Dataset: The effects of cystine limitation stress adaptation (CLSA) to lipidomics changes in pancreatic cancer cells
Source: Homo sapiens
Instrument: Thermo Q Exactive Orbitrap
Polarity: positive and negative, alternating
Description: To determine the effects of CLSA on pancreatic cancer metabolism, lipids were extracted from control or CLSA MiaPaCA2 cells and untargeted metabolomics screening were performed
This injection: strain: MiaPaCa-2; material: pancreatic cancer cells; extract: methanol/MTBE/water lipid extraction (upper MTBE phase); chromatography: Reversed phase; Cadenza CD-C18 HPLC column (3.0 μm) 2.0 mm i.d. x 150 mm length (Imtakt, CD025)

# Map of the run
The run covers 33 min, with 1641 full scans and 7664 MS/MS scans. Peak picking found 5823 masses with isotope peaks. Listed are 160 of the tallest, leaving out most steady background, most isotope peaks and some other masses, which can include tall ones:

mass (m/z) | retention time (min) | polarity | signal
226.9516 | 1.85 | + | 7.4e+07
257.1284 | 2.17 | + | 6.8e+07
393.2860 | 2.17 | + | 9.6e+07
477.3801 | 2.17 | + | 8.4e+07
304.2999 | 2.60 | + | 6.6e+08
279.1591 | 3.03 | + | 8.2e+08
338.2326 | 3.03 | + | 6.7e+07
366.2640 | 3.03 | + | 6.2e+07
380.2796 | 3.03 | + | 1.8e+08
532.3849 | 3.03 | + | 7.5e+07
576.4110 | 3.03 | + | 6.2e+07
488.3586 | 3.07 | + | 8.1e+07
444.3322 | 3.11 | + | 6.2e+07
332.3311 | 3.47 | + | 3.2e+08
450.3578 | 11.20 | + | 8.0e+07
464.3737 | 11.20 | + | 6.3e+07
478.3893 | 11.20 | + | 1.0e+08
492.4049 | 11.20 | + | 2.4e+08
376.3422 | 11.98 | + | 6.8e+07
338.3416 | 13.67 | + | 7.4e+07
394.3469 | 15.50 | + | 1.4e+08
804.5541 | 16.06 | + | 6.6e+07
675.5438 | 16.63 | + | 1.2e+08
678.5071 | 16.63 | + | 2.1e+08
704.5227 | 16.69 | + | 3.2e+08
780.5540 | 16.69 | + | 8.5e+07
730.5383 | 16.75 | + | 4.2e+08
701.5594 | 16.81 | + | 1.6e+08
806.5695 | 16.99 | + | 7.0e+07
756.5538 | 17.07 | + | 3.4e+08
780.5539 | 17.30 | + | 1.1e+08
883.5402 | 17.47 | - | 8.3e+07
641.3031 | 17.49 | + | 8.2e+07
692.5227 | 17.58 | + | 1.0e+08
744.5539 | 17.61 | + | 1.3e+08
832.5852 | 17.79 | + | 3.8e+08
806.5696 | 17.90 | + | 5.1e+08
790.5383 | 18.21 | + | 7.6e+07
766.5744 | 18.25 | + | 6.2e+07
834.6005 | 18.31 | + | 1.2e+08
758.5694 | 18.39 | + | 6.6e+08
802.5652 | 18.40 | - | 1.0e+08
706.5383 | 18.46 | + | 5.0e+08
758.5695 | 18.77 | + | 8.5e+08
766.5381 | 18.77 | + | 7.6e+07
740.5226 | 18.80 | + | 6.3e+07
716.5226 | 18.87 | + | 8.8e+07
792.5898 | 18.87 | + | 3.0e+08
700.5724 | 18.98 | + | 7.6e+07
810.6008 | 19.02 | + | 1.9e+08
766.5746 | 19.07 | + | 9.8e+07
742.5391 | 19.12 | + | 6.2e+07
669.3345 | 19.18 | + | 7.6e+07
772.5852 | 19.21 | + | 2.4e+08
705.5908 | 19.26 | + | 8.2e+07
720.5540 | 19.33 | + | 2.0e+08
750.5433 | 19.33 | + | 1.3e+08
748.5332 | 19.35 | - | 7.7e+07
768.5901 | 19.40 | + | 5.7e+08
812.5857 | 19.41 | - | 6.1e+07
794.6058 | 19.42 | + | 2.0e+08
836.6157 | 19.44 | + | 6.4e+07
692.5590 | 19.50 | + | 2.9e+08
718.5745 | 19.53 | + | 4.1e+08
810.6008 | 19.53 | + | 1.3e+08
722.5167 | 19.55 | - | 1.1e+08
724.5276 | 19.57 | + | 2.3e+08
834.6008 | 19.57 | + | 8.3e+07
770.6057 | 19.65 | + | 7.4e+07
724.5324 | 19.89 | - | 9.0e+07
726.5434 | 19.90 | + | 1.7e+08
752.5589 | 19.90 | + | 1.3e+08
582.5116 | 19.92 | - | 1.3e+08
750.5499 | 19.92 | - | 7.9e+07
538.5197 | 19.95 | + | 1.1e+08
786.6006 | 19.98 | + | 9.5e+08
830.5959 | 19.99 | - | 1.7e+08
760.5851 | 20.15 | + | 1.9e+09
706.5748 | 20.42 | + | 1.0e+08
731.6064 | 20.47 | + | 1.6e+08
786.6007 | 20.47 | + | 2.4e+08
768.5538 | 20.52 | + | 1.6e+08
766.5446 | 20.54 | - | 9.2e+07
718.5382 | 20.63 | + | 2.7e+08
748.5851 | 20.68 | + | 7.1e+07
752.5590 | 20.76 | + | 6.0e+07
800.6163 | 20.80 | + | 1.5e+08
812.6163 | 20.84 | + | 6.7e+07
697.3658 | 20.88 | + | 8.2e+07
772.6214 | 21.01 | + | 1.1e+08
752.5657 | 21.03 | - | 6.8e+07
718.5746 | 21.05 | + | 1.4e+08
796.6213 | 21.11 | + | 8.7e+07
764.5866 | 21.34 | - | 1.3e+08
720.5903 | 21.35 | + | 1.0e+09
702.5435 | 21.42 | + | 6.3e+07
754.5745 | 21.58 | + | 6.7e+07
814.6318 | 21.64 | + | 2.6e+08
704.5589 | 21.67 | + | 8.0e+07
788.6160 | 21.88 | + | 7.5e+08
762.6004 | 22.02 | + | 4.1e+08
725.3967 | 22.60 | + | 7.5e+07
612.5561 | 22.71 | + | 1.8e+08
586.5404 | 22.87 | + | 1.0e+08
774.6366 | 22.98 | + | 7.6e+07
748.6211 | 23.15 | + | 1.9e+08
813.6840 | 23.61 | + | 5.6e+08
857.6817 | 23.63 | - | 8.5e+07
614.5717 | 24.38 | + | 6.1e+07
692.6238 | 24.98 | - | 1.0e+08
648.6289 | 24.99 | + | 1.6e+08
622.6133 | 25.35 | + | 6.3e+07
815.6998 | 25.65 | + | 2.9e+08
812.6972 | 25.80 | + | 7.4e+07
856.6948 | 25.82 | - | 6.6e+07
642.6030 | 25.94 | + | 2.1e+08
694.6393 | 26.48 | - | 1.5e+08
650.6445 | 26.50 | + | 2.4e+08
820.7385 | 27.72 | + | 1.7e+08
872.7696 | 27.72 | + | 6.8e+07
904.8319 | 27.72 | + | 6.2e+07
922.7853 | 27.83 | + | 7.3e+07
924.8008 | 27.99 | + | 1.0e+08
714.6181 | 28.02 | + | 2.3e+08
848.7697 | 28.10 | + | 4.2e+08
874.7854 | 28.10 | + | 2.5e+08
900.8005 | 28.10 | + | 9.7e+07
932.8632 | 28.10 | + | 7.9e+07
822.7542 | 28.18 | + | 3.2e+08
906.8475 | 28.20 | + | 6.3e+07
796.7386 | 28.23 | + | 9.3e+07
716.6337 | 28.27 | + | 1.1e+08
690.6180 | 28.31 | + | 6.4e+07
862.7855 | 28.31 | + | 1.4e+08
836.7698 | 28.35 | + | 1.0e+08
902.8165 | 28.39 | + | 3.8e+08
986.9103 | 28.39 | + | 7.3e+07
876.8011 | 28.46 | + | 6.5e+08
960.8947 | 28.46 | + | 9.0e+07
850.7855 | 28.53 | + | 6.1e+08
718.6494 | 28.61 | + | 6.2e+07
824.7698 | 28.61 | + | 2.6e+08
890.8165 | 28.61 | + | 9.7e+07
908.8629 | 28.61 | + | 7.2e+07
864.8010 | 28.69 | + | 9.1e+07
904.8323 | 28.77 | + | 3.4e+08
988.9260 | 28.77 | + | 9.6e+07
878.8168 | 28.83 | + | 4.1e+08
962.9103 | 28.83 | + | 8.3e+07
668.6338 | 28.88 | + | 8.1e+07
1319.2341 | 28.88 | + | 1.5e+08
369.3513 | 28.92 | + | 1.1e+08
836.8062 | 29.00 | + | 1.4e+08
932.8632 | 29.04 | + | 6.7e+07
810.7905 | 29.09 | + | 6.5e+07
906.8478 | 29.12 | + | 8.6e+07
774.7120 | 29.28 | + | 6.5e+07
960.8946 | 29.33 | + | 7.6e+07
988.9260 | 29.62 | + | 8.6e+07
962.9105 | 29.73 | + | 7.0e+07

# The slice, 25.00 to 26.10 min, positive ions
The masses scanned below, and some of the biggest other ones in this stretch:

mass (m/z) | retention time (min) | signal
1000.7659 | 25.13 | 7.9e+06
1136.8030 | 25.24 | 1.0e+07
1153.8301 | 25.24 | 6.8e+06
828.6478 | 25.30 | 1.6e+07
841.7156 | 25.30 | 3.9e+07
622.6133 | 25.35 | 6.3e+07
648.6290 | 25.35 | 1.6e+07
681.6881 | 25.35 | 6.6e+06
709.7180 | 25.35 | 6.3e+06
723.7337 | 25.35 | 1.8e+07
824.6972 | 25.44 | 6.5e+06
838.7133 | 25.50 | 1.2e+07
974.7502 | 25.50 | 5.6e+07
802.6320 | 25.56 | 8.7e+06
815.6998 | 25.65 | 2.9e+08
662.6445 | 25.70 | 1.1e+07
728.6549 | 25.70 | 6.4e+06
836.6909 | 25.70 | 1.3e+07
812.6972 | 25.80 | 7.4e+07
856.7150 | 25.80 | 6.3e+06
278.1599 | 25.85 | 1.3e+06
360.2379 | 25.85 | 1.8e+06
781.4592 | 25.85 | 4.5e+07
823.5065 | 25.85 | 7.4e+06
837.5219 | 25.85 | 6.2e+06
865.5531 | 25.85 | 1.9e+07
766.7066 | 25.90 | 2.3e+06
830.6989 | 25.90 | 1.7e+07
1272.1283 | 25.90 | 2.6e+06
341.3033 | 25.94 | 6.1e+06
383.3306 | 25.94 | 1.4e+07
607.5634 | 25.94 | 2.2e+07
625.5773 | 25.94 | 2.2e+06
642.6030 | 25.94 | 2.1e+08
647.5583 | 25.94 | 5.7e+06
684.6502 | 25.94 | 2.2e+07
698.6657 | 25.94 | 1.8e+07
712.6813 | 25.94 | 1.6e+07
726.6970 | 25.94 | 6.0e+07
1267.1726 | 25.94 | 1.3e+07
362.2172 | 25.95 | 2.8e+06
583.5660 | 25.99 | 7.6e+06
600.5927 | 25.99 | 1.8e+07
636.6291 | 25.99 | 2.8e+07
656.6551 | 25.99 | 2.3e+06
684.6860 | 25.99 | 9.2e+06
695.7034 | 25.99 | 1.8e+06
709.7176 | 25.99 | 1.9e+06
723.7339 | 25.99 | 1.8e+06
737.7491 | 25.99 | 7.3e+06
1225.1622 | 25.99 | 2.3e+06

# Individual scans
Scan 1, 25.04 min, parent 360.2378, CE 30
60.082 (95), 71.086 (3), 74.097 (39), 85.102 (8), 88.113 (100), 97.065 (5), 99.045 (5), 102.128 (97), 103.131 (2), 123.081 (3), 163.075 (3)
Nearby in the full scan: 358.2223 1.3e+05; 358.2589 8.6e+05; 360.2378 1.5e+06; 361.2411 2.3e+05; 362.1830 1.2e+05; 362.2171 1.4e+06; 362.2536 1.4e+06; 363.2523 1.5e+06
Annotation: Ion formula probably C18H34NO6+. This spectrum alone may not be enough to confirm it.
Peak formulas, by exact mass: 60.082: C3H10N+; 74.097: C4H12N+; 85.102: C6H13+; 88.113: C5H14N+; 97.065: C6H9O+; 99.045: C5H7O2+; 102.128: C6H16N+

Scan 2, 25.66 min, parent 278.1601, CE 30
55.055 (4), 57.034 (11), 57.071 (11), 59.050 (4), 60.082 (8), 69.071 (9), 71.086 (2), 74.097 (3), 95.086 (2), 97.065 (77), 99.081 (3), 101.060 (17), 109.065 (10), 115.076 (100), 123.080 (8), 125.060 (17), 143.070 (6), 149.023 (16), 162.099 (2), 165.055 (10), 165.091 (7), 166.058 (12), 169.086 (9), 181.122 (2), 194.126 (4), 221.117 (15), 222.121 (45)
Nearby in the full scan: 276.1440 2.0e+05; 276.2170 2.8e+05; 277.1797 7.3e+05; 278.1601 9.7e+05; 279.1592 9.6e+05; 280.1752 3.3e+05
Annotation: Ion C12H24NO6+, likely [M+NH4]+ of C12H20O6; structure open.
Peak formulas, by exact mass: 57.034: C3H5O+; 57.071: C4H9+; 69.071: C5H9+; 97.065: C6H9O+; 101.060: C5H9O2+; 109.065: C7H9O+; 115.076: C6H11O2+; 123.080: C8H11O+; 125.060: C7H9O2+; 143.070: C7H11O3+; 149.023: C8H5O3+; 165.055: C9H9O3+; 165.091: C10H13O2+; 169.086: C9H13O3+

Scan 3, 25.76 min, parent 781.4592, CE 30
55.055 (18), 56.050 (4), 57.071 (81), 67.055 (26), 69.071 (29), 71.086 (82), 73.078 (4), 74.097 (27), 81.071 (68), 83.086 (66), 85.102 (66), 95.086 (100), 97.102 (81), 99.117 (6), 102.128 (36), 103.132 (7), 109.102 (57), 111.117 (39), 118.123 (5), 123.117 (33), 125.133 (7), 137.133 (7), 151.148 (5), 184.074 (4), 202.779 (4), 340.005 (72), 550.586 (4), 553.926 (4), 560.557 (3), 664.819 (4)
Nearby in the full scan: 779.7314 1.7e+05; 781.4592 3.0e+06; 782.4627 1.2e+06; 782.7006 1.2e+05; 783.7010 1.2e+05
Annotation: By mass alone: 137.133 C10H17+, 125.133 C9H17+, 123.117 C9H15+, 111.117 C8H15+, 109.102 C8H13+, 102.128 C6H16N+, 99.117 C7H15+, 97.102 C7H13+, 95.086 C7H11+, 85.102 C6H13+, 83.086 C6H11+, 81.071 C6H9+, 74.097 C4H12N+, 71.086 C5H11+, 69.071 C5H9+, 67.055 C5H7+. No confident formula. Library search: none.

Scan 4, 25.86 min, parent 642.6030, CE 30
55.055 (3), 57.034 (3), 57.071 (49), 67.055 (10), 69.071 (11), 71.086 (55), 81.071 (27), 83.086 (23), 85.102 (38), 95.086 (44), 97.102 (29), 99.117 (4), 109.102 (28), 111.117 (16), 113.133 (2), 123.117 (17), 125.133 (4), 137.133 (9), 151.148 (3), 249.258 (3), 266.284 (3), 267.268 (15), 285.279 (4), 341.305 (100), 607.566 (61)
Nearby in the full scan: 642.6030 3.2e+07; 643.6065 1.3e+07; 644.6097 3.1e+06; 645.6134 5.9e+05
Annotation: Fragments are those of a diacylglycerol. Mass fits DG 18:0_18:0, C39H76O5, as [M+NH4]+.
Peak formulas, by exact mass: 57.071: C4H9+; 67.055: C5H7+; 69.071: C5H9+; 71.086: C5H11+; 81.071: C6H9+; 83.086: C6H11+; 85.102: C6H13+; 95.086: C7H11+; 97.102: C7H13+; 99.117: C7H15+; 109.102: C8H13+; 111.117: C8H15+; 123.117: C9H15+; 137.133: C10H17+; 267.268: C18H35O+; 285.279: C18H37O2+; 341.305: C21H41O3+; 607.566: C39H75O4+ (H2O + NH3 lost)

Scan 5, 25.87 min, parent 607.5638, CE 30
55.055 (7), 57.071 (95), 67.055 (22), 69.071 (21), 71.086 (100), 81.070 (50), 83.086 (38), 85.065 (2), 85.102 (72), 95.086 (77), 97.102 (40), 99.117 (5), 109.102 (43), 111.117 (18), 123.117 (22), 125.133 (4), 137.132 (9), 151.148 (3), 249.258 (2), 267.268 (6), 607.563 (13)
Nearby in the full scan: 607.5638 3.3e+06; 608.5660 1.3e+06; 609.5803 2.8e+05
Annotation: Ion C39H75O4+, likely [M+H-H2O]+ of C39H76O5; structure open. Likely class: Glycerolipids.
Peak formulas, by exact mass: 55.055: C4H7+; 57.071: C4H9+; 67.055: C5H7+; 69.071: C5H9+; 71.086: C5H11+; 81.070: C6H9+; 83.086: C6H11+; 85.102: C6H13+; 95.086: C7H11+; 97.102: C7H13+; 99.117: C7H15+; 109.102: C8H13+; 111.117: C8H15+; 123.117: C9H15+; 137.132: C10H17+; 267.268: C18H35O+; 607.563: C39H75O4+ (precursor)

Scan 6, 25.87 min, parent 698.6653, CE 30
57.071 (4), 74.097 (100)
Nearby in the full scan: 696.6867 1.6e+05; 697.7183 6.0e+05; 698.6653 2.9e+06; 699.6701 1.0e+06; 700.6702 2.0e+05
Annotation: Ion formula probably C43H88NO5+.
Peak formulas, by exact mass: 57.071: C4H9+

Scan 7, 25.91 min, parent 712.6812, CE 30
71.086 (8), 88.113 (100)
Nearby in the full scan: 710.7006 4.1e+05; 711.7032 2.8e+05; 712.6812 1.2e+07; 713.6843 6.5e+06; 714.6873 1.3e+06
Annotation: Ion formula probably C44H90NO5+. A better scan would help confirm this.
Peak formulas, by exact mass: 71.086: C5H11+

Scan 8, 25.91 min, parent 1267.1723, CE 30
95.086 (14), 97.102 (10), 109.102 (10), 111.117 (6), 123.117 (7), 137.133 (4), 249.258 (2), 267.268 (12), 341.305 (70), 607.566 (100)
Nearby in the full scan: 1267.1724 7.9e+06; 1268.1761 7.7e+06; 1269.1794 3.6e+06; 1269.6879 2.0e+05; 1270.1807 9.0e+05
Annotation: Appears at about the same time as scan 4, and together they fit one molecule, C39H76O5, as [M+NH4]+ there and [2M+NH4]+ here. That would make the ion C78H156NO10+.
Peak formulas, by exact mass: 95.086: C7H11+; 97.102: C7H13+; 109.102: C8H13+; 111.117: C8H15+; 123.117: C9H15+; 267.268: C18H35O+; 341.305: C21H41O3+

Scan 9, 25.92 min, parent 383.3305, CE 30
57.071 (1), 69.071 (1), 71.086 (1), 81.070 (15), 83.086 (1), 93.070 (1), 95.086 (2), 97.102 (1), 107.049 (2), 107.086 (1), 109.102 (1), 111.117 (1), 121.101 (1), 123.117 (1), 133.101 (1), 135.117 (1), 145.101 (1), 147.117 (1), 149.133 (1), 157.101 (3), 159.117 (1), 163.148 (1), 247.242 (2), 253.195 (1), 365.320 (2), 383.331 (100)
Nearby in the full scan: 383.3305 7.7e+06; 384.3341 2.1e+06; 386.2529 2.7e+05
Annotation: Tentatively 3,5-cholestadien-7-one, CC(C)CCCC(C)C1CCC2C3C(=O)C=C4C=CCCC4(C)C3CCC12C or a related isomer (C27H42O, [M+H]+). Likely class: Steroids and steroid derivatives.
Peak formulas, by exact mass: 57.071: C4H9+; 71.086: C5H11+; 81.070: C6H9+; 83.086: C6H11+; 93.070: C7H9+; 95.086: C7H11+; 97.102: C7H13+; 107.049: C7H7O+; 107.086: C8H11+; 109.102: C8H13+; 111.117: C8H15+; 123.117: C9H15+; 133.101: C10H13+; 135.117: C10H15+; 145.101: C11H13+; 149.133: C11H17+; 157.101: C12H13+; 159.117: C12H15+; 163.148: C12H19+; 247.242: C18H31+; 365.320: C27H41+ (H2O lost); 383.331: C27H43O+ (precursor)
Chance of each structure for C27H42O [M+H]+: 3,5-cholestadien-7-one, CC(C)CCCC(C)C1CCC2C3C(=O)C=C4C=CCCC4(C)C3CCC12C 23%; CC(C)CCCC(C)C1CCC2C3=CC=C4CC(=O)CCC4(C)C3CCC21C 20%; CC(C)CCCC(C)C1CCC2C3=CC(=O)C4CC=CCC4(C)C3CCC21C 6%; none of these 51%

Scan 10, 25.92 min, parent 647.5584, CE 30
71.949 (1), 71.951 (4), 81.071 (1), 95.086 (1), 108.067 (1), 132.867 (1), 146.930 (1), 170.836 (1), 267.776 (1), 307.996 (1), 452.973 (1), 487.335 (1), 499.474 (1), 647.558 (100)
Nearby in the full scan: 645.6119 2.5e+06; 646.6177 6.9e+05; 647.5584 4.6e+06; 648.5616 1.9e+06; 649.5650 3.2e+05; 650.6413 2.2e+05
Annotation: Appears at about the same time as scan 4, and together they fit one molecule, C39H76O5, as [M+NH4]+ there and [M+Na]+ here. So this ion is probably C39H76NaO5+.

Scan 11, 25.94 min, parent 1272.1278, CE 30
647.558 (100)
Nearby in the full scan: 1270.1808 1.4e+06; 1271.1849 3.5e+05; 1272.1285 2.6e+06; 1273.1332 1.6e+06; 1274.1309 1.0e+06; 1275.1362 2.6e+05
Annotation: Appears at about the same time as scan 4, and the two masses fit one molecule, C39H76O5, as [M+NH4]+ there and [2M+Na]+ here. The ion is then C78H152NaO10+.

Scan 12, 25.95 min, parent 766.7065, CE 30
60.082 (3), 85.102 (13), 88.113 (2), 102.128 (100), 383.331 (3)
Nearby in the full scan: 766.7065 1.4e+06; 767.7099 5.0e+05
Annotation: By mass alone: 102.128 C6H16N+, 85.102 C6H13+. No confident formula. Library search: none.

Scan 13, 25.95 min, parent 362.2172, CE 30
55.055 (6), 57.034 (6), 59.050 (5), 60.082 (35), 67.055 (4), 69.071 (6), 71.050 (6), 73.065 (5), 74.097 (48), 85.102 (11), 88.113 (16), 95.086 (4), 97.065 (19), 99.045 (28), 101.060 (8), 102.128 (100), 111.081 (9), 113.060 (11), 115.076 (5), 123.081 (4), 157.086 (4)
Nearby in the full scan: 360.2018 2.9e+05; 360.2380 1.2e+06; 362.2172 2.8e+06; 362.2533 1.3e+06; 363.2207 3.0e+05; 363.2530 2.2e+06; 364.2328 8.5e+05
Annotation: Ion formula probably C17H32NO7+.
Peak formulas, by exact mass: 55.055: C4H7+; 57.034: C3H5O+; 59.050: C3H7O+; 67.055: C5H7+; 69.071: C5H9+; 71.050: C4H7O+; 73.065: C4H9O+; 85.102: C6H13+; 95.086: C7H11+; 97.065: C6H9O+; 99.045: C5H7O2+; 101.060: C5H9O2+; 111.081: C7H11O+; 113.060: C6H9O2+; 115.076: C6H11O2+; 157.086: C8H13O3+

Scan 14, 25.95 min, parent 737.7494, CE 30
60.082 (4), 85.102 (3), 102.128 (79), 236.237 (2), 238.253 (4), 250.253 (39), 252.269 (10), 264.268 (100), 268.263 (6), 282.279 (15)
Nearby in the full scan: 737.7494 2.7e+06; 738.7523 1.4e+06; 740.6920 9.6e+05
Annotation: A weak lead: Cer 47:1;O2, C47H93NO3, [M+NH4]+.
Peak formulas, by exact mass: 102.128: C6H16N+; 238.253: C16H32N+; 250.253: C17H32N+; 252.269: C17H34N+; 264.268: C18H34N+; 268.263: C17H34NO+; 282.279: C18H36NO+

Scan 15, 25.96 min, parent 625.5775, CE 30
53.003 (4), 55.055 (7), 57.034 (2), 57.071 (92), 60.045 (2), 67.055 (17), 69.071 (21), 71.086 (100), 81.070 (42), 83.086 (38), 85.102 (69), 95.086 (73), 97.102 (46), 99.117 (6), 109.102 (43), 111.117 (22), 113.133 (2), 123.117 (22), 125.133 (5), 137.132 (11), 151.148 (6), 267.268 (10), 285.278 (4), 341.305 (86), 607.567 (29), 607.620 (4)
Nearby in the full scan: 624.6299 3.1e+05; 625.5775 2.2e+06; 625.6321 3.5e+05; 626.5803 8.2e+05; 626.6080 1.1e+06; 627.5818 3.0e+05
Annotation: Comes out with scan 4, and the two masses fit one molecule, C39H76O5, as [M+NH4]+ there and [M+H]+ here. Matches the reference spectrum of DG 18:0_18:0: C39H76O5, ion [M+H]+. Class: diacylglycerol.
Peak formulas, by exact mass: 55.055: C4H7+; 57.071: C4H9+; 67.055: C5H7+; 69.071: C5H9+; 71.086: C5H11+; 81.070: C6H9+; 83.086: C6H11+; 85.102: C6H13+; 95.086: C7H11+; 97.102: C7H13+; 99.117: C7H15+; 109.102: C8H13+; 111.117: C8H15+; 113.133: C8H17+; 123.117: C9H15+; 125.133: C9H17+; 137.132: C10H17+; 151.148: C11H19+; 267.268: C18H35O+; 285.278: C18H37O2+; 341.305: C21H41O3+; 607.567: C39H75O4+ (H2O lost)

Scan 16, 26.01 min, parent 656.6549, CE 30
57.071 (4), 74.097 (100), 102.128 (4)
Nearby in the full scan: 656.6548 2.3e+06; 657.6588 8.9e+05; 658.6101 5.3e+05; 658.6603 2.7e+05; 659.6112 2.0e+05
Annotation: Ion formula probably C41H86NO4+.

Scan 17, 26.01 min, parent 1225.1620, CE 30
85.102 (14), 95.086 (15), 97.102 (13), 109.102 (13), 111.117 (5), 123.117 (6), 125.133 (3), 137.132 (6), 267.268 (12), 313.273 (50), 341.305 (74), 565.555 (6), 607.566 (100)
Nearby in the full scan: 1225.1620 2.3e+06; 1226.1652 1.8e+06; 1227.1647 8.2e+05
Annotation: By mass alone: 137.132 C10H17+, 123.117 C9H15+, 111.117 C8H15+, 109.102 C8H13+, 97.102 C7H13+, 95.086 C7H11+, 85.102 C6H13+. No confident formula. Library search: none.

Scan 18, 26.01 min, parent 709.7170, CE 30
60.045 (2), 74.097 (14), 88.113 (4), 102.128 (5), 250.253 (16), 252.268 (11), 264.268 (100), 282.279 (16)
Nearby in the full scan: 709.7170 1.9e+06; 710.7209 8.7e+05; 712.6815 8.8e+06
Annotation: Ion C45H93N2O3+, likely [M+NH4]+ of C45H89NO3; structure open.
Peak formulas, by exact mass: 74.097: C4H12N+; 88.113: C5H14N+; 102.128: C6H16N+; 250.253: C17H32N+; 252.268: C17H34N+; 264.268: C18H34N+; 282.279: C18H36NO+

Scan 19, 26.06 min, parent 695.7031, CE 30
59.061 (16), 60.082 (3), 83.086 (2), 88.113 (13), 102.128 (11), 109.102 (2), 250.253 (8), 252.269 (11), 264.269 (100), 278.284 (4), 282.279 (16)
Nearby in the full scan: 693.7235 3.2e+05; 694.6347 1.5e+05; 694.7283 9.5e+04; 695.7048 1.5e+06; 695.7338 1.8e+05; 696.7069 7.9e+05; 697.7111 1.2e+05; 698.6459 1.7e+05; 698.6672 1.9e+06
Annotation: Likely the lipid Cer 44:1;O2 (C44H87NO3, [M+NH4]+).
Peak formulas, by exact mass: 59.061: C2H7N2+; 88.113: C5H14N+; 102.128: C6H16N+; 250.253: C17H32N+; 252.269: C17H34N+; 264.269: C18H34N+; 282.279: C18H36NO+

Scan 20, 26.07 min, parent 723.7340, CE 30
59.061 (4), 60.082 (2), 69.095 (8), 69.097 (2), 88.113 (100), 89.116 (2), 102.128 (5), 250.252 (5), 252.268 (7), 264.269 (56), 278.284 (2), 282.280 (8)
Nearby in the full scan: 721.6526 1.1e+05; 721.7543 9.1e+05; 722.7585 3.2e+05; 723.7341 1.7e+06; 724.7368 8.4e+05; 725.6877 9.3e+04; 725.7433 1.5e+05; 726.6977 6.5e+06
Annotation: A weak lead: Cer 46:1;O2, C46H91NO3, [M+NH4]+.
Peak formulas, by exact mass: 59.061: C2H7N2+; 88.113: C5H14N+; 102.128: C6H16N+; 250.252: C17H32N+; 252.268: C17H34N+; 264.269: C18H34N+; 282.280: C18H36NO+

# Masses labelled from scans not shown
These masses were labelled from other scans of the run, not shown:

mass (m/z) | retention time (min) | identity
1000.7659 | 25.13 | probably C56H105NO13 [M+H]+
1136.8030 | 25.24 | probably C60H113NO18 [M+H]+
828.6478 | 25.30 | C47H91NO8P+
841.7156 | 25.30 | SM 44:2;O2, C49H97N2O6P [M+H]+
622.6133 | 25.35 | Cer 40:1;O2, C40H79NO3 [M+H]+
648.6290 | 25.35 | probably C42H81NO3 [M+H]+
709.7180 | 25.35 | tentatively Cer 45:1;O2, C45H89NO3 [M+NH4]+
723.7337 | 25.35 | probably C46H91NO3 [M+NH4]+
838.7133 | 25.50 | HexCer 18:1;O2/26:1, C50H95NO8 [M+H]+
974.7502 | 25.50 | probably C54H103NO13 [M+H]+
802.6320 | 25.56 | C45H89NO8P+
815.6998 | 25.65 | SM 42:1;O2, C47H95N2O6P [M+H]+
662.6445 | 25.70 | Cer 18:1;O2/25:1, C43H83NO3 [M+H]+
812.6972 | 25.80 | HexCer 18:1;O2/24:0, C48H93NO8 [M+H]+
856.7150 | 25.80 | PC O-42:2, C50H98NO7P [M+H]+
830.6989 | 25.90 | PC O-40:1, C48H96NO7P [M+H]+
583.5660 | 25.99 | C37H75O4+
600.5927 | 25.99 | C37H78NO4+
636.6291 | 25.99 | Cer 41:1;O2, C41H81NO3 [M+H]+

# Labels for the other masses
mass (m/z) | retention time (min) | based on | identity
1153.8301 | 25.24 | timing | probably [M+NH4]+ of the molecule that gives 1136.8030 (C60H113NO18)
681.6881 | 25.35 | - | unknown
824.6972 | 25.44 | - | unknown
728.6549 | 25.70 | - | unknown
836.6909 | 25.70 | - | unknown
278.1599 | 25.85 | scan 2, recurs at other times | probably C12H20O6 [M+NH4]+ (perhaps background, or a peak's tail)
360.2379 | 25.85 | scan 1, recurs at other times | tentatively C18H34NO6+ (perhaps background, or a peak's tail)
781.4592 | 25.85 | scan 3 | unknown
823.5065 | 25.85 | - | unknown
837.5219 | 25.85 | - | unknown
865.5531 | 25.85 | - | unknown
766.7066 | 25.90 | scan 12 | unknown
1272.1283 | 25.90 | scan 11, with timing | probably [2M+Na]+ of the molecule that gives 642.6030 (DG 18:0_18:0)
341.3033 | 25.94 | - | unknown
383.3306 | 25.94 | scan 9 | tentatively 3,5-cholestadien-7-one or an isomer, C27H42O [M+H]+
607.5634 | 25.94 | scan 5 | probably C39H76O5 [M+H-H2O]+
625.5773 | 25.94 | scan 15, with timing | probably [M+H]+ of the molecule that gives 642.6030 (DG 18:0_18:0)
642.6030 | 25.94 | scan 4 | DG 18:0_18:0, C39H76O5 [M+NH4]+
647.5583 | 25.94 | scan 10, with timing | probably [M+Na]+ of the molecule that gives 642.6030 (DG 18:0_18:0)
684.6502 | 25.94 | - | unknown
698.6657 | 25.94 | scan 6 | tentatively C43H88NO5+
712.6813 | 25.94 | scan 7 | tentatively C44H90NO5+
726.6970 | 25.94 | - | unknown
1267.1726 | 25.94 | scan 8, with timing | probably [2M+NH4]+ of the molecule that gives 642.6030 (DG 18:0_18:0)
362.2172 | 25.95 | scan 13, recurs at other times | tentatively C17H32NO7+ (perhaps background, or a peak's tail)
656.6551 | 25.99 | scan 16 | tentatively C41H86NO4+
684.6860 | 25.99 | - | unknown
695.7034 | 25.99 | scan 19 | likely Cer 44:1;O2, C44H87NO3 [M+NH4]+
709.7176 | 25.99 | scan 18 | probably C45H89NO3 [M+NH4]+
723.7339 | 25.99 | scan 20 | tentatively Cer 46:1;O2, C46H91NO3 [M+NH4]+
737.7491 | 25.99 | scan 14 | tentatively Cer 47:1;O2, C47H93NO3 [M+NH4]+
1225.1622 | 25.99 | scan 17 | unknown

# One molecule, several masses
- At 25.24 min, 2 masses probably come from one molecule, C60H113NO18: 1136.8030 [M+H]+ and 1153.8301 [M+NH4]+.
- At 25.94 min, 5 masses probably come from one molecule, DG 18:0_18:0 (C39H76O5): 642.6030 [M+NH4]+, 625.5773 [M+H]+, 647.5583 [M+Na]+, 1272.1283 [2M+Na]+ and 1267.1726 [2M+NH4]+.